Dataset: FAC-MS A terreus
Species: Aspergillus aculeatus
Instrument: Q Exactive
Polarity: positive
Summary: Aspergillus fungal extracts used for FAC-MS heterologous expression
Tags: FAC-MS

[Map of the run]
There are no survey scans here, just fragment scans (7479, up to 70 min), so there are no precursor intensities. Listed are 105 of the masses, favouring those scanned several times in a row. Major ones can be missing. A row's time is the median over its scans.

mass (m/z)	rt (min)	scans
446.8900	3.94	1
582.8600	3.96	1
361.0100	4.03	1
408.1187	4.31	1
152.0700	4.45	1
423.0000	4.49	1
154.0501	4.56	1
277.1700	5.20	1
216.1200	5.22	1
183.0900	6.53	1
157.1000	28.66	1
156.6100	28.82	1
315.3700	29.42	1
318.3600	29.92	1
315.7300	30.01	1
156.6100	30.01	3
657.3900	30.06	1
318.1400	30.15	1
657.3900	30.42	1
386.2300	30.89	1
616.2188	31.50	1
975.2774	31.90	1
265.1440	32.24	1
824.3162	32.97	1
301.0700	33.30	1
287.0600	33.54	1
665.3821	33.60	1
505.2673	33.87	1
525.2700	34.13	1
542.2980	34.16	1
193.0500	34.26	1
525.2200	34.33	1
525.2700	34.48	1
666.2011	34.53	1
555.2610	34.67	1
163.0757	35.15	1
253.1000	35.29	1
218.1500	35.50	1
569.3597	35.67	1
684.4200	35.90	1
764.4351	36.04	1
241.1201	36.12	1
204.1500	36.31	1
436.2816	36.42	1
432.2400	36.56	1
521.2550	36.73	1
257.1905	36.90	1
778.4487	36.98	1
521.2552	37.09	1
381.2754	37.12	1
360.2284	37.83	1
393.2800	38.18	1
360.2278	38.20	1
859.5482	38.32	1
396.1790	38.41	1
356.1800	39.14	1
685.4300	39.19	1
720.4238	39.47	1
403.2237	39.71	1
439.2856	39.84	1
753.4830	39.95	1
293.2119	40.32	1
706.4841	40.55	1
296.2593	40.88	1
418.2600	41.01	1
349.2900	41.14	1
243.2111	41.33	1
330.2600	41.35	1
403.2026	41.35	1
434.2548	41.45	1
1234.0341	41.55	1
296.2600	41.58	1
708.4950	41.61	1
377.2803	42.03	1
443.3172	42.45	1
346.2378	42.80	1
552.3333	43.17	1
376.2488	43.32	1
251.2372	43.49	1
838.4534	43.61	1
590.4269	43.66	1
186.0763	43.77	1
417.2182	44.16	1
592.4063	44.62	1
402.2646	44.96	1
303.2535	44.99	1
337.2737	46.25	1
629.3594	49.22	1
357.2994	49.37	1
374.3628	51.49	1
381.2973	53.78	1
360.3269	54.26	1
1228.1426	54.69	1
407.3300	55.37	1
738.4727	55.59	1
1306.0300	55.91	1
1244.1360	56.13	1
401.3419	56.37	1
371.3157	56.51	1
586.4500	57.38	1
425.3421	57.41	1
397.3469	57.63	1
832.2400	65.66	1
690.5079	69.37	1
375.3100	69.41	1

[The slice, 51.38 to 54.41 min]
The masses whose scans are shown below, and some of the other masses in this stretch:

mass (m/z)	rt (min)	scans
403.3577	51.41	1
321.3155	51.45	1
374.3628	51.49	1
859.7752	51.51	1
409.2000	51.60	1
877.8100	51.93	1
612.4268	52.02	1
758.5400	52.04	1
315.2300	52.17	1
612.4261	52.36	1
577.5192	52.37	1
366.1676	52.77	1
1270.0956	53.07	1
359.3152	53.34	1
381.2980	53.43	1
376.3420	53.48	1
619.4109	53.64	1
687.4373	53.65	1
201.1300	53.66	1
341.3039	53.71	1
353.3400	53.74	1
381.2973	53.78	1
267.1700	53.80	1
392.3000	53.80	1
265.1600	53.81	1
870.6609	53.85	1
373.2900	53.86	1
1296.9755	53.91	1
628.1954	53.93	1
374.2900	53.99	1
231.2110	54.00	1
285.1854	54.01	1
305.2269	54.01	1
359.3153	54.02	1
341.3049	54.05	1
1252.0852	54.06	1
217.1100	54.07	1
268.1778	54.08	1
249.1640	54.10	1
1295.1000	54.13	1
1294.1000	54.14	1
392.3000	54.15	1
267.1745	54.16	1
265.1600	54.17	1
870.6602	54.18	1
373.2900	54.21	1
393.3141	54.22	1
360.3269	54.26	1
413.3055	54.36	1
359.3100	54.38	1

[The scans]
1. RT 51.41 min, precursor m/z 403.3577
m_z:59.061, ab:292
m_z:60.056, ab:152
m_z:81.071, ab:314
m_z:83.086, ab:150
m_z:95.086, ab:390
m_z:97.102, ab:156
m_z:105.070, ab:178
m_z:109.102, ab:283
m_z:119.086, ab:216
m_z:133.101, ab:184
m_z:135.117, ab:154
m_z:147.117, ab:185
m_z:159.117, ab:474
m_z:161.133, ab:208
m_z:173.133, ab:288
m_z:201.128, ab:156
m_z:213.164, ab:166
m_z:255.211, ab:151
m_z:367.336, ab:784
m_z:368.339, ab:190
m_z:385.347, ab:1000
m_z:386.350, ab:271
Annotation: Level 3: C27H46O2 | [M+H]+ | CC(C)CCCC(C)C1CCC2C3CC4OC45CC(O)CCC5(C)C3CCC12C or isomer Alternative with the same formula: 15-ketocholestane (CC(C)CCCC(C)C1CC(=O)C2C3CCC4CC(O)CCC4(C)C3CCC12C).
Peak assignments: 81.071: C6H9+; 83.086: C6H11+; 95.086: C7H11+; 97.102: C7H13+; 105.070: C8H9+; 109.102: C8H13+; 119.086: C9H11+; 133.101: C10H13+; 147.117: C11H15+; 159.117: C12H15+; 161.133: C12H17+; 213.164: C16H21+; 367.336: C27H43+ (2 H2O lost); 385.347: C27H45O+ (H2O lost)

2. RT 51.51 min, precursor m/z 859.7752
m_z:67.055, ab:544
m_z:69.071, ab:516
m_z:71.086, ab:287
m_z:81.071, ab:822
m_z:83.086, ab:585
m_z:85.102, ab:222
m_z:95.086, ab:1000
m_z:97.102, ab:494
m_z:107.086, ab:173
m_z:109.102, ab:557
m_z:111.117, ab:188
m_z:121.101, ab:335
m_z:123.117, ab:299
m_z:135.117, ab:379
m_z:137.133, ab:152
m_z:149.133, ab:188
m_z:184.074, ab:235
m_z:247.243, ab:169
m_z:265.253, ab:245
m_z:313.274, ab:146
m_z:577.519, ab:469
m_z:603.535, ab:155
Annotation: Fragments with one fitting formula: 137.133 C10H17+, 123.117 C9H15+, 121.101 C9H13+, 111.117 C8H15+, 109.102 C8H13+, 107.086 C8H11+, 97.102 C7H13+, 95.086 C7H11+, 85.102 C6H13+, 83.086 C6H11+, 81.071 C6H9+, 71.086 C5H11+, 69.071 C5H9+, 67.055 C5H7+. No formula scored well. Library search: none.

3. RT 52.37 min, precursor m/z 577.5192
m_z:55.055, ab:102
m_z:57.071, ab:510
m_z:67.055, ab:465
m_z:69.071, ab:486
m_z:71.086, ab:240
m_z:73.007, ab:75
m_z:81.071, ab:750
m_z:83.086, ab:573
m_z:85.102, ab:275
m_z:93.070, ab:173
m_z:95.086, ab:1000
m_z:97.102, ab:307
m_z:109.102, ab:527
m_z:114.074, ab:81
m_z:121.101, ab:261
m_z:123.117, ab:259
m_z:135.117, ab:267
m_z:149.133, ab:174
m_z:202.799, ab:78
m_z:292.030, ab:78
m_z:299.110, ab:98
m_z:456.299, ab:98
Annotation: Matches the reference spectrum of DG 34:1: C37H70O5, ion [M+H-H2O]+.
Peak assignments: 55.055: C4H7+; 57.071: C4H9+; 67.055: C5H7+; 69.071: C5H9+; 71.086: C5H11+; 81.071: C6H9+; 83.086: C6H11+; 85.102: C6H13+; 93.070: C7H9+; 95.086: C7H11+; 97.102: C7H13+; 109.102: C8H13+; 121.101: C9H13+; 123.117: C9H15+

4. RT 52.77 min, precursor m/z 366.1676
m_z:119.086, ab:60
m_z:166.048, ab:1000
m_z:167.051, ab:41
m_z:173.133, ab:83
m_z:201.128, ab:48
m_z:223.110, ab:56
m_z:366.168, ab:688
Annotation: Fragments with one fitting formula: 119.086 C9H11+. No formula scored well. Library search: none.

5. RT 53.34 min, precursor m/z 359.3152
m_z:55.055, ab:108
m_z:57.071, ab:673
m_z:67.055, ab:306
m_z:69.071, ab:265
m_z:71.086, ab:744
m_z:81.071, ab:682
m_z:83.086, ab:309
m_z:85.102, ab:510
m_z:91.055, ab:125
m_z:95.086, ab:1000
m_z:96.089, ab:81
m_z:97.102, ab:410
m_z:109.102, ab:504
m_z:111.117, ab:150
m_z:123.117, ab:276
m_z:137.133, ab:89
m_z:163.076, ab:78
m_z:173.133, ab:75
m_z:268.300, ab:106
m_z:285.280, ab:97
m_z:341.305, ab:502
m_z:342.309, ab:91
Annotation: Lipid MG 18:0 (C21H42O4, [M+H]+), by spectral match.
Peak assignments: 55.055: C4H7+; 57.071: C4H9+; 67.055: C5H7+; 69.071: C5H9+; 71.086: C5H11+; 81.071: C6H9+; 83.086: C6H11+; 85.102: C6H13+; 95.086: C7H11+; 97.102: C7H13+; 109.102: C8H13+; 111.117: C8H15+; 123.117: C9H15+; 137.133: C10H17+; 285.280: C18H37O2+ (C3H6O2 lost); 341.305: C21H41O3+ (H2O lost)

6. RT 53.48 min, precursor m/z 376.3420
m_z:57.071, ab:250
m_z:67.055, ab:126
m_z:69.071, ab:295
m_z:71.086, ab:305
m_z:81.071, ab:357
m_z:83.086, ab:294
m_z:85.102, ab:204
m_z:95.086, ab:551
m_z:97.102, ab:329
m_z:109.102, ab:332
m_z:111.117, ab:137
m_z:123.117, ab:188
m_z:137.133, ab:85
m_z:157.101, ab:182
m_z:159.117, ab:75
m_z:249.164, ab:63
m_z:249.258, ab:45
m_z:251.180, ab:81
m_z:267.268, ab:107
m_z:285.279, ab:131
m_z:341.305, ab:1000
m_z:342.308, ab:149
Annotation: C21H42O4, [M+NH4]+: MG 18:0 or an isomer (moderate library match).
Peak assignments: 71.086: C5H11+; 81.071: C6H9+; 83.086: C6H11+; 85.102: C6H13+; 95.086: C7H11+; 97.102: C7H13+; 109.102: C8H13+; 111.117: C8H15+; 123.117: C9H15+; 137.133: C10H17+; 249.258: C18H33+; 267.268: C18H35O+; 285.279: C18H37O2+ (C3H9NO2 lost); 341.305: C21H41O3+ (H2O + NH3 lost)

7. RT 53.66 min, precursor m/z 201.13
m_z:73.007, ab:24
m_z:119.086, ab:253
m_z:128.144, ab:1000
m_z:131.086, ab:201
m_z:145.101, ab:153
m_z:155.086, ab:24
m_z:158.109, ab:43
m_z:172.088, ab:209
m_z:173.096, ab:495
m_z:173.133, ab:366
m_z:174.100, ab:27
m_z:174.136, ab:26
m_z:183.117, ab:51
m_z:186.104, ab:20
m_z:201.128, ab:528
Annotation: Fragments with one fitting formula: 128.144 C8H18N+. No formula scored well. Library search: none.

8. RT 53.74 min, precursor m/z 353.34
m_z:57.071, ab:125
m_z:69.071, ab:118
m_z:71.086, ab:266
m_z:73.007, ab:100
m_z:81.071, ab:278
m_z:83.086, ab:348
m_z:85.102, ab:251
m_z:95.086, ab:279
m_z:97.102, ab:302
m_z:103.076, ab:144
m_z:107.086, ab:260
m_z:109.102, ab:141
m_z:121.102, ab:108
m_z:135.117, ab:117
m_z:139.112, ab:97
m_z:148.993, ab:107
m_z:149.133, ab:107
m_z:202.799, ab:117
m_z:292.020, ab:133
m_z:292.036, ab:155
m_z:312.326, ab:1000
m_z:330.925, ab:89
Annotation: Fragments with one fitting formula: 121.102 C9H13+, 109.102 C8H13+, 107.086 C8H11+, 103.076 C5H11O2+, 97.102 C7H13+, 95.086 C7H11+, 85.102 C6H13+, 83.086 C6H11+, 81.071 C6H9+, 71.086 C5H11+, 69.071 C5H9+, 57.071 C4H9+. No formula scored well. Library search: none.

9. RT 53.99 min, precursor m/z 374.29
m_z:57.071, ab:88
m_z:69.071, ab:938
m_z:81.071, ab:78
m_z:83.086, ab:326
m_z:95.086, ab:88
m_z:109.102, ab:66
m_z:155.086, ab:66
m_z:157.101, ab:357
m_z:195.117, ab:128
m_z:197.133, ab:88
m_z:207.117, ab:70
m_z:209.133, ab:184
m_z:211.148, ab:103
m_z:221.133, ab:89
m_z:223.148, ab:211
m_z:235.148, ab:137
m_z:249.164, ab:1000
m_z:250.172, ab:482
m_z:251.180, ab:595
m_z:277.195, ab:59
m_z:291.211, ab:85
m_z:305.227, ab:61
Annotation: Fragments with one fitting formula: 157.101 C12H13+, 155.086 C12H11+, 109.102 C8H13+, 95.086 C7H11+, 83.086 C6H11+, 81.071 C6H9+, 69.071 C5H9+, 57.071 C4H9+. No formula scored well. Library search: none.

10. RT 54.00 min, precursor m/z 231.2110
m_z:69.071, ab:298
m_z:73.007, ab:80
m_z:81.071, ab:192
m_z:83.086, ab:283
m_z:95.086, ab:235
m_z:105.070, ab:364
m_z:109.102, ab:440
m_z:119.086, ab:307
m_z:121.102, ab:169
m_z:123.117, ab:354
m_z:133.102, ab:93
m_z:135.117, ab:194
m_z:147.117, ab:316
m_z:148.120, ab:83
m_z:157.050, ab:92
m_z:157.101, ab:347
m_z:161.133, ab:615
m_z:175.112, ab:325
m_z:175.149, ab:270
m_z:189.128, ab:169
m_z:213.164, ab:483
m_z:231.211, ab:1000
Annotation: Fragments with one fitting formula: 161.133 C12H17+, 147.117 C11H15+, 133.102 C10H13+, 123.117 C9H15+, 121.102 C9H13+, 119.086 C9H11+, 109.102 C8H13+, 105.070 C8H9+, 95.086 C7H11+, 83.086 C6H11+, 81.071 C6H9+, 69.071 C5H9+. No formula scored well. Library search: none.

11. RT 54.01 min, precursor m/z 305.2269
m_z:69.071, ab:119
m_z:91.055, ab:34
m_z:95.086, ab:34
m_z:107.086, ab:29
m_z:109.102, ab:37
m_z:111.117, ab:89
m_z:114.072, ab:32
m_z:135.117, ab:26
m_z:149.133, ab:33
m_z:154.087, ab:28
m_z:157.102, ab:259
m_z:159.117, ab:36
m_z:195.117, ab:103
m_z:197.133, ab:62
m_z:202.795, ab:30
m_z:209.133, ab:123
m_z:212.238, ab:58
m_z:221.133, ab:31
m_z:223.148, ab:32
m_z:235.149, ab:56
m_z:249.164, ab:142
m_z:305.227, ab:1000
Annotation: Fragments with one fitting formula: 159.117 C12H15+, 157.102 C12H13+, 111.117 C8H15+, 109.102 C8H13+, 107.086 C8H11+, 95.086 C7H11+, 91.055 C7H7+, 69.071 C5H9+. No formula scored well. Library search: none.

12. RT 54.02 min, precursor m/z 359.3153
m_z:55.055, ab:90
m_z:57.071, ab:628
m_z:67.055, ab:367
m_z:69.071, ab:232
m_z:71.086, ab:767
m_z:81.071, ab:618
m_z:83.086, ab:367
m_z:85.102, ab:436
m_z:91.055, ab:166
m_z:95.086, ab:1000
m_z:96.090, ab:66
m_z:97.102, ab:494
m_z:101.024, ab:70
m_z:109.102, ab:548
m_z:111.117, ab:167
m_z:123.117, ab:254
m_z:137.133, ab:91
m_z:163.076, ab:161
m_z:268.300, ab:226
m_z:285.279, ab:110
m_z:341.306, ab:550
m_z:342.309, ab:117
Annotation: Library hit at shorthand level: MG 18:0 | C21H42O4 | [M+H]+.
Peak assignments: 55.055: C4H7+; 57.071: C4H9+; 67.055: C5H7+; 69.071: C5H9+; 71.086: C5H11+; 81.071: C6H9+; 83.086: C6H11+; 85.102: C6H13+; 95.086: C7H11+; 97.102: C7H13+; 109.102: C8H13+; 111.117: C8H15+; 123.117: C9H15+; 137.133: C10H17+; 285.279: C18H37O2+ (C3H6O2 lost); 341.306: C21H41O3+ (H2O lost)

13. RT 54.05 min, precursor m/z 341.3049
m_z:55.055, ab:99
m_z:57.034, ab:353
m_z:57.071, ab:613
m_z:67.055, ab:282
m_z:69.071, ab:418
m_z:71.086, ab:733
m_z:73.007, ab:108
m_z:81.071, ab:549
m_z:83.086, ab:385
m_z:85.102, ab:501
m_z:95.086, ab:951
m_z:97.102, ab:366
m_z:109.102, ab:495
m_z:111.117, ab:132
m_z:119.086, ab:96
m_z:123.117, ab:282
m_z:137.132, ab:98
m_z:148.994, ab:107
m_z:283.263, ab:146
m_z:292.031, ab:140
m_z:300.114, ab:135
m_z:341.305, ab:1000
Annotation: Comes out with scan 12, and the two masses fit one molecule, C21H42O4, as [M+H]+ there and [M+H-H2O]+ here. Going by this scan only: Fragments with one fitting formula: 137.132 C10H17+, 123.117 C9H15+, 119.086 C9H11+, 111.117 C8H15+, 109.102 C8H13+, 97.102 C7H13+, 95.086 C7H11+, 85.102 C6H13+, 83.086 C6H11+, 81.071 C6H9+, 71.086 C5H11+, 69.071 C5H9+, 67.055 C5H7+, 57.071 C4H9+, 57.034 C3H5O+, 55.055 C4H7+. No formula scored well. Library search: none.

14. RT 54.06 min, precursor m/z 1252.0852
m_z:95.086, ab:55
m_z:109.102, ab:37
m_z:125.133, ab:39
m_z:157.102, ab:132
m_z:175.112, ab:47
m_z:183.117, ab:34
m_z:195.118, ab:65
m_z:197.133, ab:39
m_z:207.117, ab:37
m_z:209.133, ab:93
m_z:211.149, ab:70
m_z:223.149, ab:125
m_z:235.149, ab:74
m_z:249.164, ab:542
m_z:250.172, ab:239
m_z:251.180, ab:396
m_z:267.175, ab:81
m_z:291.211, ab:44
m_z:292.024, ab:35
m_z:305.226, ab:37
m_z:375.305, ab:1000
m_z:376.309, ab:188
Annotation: Fragments with one fitting formula: 157.102 C12H13+, 95.086 C7H11+. No formula scored well. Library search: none.

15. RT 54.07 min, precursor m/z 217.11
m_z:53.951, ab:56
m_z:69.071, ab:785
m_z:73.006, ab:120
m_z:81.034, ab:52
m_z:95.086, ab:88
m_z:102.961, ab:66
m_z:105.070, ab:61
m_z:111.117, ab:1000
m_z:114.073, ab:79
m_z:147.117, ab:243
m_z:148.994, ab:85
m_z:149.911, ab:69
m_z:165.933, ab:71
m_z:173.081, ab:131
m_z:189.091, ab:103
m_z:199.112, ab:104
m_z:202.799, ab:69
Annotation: Fragments with one fitting formula: 147.117 C11H15+, 111.117 C8H15+, 95.086 C7H11+, 81.034 C5H5O+, 69.071 C5H9+. No formula scored well. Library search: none.

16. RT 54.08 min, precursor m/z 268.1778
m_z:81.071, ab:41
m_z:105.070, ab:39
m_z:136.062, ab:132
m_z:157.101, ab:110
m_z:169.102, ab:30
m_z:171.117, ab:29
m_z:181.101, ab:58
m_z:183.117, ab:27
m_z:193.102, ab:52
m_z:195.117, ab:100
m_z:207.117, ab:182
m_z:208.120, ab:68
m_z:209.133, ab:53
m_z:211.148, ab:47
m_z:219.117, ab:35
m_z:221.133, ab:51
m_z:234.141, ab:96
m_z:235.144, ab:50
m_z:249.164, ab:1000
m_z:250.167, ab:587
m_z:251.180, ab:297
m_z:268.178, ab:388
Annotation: Fragments with one fitting formula: 157.101 C12H13+. No formula scored well. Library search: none.

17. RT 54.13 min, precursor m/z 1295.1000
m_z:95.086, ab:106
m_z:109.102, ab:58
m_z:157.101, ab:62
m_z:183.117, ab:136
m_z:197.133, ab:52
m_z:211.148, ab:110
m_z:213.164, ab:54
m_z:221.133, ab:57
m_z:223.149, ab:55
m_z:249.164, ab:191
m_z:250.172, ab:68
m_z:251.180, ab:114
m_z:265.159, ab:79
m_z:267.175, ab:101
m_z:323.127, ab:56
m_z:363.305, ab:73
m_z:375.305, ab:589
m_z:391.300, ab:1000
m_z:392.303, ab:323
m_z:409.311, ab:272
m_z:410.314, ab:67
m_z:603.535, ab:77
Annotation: Fragments with one fitting formula: 157.101 C12H13+, 109.102 C8H13+, 95.086 C7H11+. No formula scored well. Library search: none.

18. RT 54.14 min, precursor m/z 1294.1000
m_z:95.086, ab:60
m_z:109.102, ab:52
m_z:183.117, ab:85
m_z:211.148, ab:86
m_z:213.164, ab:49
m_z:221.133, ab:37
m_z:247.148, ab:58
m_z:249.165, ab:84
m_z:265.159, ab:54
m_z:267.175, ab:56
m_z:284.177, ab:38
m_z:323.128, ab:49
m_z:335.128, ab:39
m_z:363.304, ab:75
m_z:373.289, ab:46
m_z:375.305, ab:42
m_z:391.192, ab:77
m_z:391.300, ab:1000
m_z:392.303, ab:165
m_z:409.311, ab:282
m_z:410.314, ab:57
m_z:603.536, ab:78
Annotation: Fragments with one fitting formula: 109.102 C8H13+, 95.086 C7H11+. No formula scored well. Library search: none.

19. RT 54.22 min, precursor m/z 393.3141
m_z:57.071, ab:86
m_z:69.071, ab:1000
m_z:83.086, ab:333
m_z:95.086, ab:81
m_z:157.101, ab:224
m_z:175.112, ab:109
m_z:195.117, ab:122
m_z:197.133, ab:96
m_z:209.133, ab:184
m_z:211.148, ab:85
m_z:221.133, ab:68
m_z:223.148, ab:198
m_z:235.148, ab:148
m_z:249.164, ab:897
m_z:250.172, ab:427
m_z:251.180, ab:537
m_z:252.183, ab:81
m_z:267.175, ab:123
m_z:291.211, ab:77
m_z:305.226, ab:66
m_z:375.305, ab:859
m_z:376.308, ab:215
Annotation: Fragments with one fitting formula: 157.101 C12H13+, 95.086 C7H11+, 83.086 C6H11+, 69.071 C5H9+, 57.071 C4H9+. No formula scored well. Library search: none.

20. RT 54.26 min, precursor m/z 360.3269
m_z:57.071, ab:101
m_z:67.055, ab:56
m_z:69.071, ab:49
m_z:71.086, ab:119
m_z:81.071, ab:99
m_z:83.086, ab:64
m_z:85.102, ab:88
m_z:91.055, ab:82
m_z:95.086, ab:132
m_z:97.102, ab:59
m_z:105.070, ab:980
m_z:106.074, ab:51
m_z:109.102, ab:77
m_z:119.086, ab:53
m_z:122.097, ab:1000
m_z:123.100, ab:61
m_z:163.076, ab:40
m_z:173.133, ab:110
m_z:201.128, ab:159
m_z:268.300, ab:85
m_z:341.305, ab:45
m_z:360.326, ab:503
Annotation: Formula C24H41NO, ion [M+H]+. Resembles C16 0 N-Acyl 2-phenylethylamine (CCCCCCCCCCCCCCCC(=O)NCCc1ccccc1) but not peak for peak; possibly an isomer. The spectrum does not place double bonds or branches.
Peak assignments: 57.071: C4H9+; 67.055: C5H7+; 69.071: C5H9+; 71.086: C5H11+; 81.071: C6H9+; 83.086: C6H11+; 85.102: C6H13+; 95.086: C7H11+; 97.102: C7H13+; 105.070: C8H9+; 109.102: C8H13+; 122.097: C8H12N+; 360.326: precursor

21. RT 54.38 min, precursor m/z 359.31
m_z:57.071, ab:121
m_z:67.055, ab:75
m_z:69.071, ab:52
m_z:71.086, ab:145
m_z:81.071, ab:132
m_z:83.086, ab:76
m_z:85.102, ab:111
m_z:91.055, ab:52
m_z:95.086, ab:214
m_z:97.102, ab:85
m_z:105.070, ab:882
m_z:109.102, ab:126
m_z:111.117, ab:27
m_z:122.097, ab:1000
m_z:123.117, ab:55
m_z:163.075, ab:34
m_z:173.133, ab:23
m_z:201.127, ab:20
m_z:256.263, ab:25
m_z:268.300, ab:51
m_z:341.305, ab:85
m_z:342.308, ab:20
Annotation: Fragments with one fitting formula: 123.117 C9H15+, 122.097 C8H12N+, 109.102 C8H13+, 105.070 C8H9+, 97.102 C7H13+, 95.086 C7H11+, 91.055 C7H7+, 85.102 C6H13+, 83.086 C6H11+, 81.071 C6H9+, 71.086 C5H11+, 69.071 C5H9+, 67.055 C5H7+, 57.071 C4H9+. No formula scored well. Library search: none.

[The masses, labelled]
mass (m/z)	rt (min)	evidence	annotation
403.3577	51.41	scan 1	tentatively CC(C)CCCC(C)C1CCC2C3CC4OC45CC(O)CCC5(C)C3CCC12C or an isomer, C27H46O2 [M+H]+
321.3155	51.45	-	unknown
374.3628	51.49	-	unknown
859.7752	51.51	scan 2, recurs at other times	unknown (perhaps background, or a peak's tail)
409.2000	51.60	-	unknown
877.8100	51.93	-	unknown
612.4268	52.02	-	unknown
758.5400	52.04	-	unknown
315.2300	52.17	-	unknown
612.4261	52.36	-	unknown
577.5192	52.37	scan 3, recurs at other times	putatively DG 34:1, C37H70O5 [M+H-H2O]+ (perhaps background, or a peak's tail)
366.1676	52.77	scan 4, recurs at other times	unknown (perhaps background, or a peak's tail)
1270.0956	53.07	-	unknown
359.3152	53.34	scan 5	putatively MG 18:0, C21H42O4 [M+H]+
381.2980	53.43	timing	probably [M+Na]+ of the molecule that gives 376.3420 (tentatively MG 18:0 or an isomer)
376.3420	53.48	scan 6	tentatively MG 18:0 or an isomer, C21H42O4 [M+NH4]+
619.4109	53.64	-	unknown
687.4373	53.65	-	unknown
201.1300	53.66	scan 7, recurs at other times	unknown (perhaps background, or a peak's tail)
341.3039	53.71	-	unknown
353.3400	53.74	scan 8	unknown
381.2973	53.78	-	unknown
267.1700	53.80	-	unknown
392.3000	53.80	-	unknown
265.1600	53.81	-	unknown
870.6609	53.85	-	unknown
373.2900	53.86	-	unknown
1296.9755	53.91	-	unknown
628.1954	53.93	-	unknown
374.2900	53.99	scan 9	unknown
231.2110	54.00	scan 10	unknown
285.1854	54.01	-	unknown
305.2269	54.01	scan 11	unknown
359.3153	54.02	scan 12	putatively MG 18:0, C21H42O4 [M+H]+
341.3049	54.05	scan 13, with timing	probably [M+H-H2O]+ of the molecule that gives 359.3153 (putatively MG 18:0)
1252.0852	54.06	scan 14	unknown
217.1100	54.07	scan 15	unknown
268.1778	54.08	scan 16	unknown
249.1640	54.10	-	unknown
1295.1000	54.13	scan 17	unknown
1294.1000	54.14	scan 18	unknown
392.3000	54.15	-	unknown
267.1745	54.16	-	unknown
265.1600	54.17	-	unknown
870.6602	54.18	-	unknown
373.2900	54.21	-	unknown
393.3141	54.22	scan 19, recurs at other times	unknown (perhaps background, or a peak's tail)
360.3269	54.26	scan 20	tentatively C16 0 N-Acyl 2-phenylethylamine or an isomer, C24H41NO [M+H]+
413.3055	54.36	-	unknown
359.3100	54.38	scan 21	unknown

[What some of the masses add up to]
- At 53.48 min, 2 masses probably come from one molecule, tentatively MG 18:0 or an isomer (C21H42O4): 376.3420 [M+NH4]+ and 381.2980 [M+Na]+.
- At 54.02 min, 2 masses probably come from one molecule, putatively MG 18:0 (C21H42O4): 359.3153 [M+H]+ and 341.3049 [M+H-H2O]+.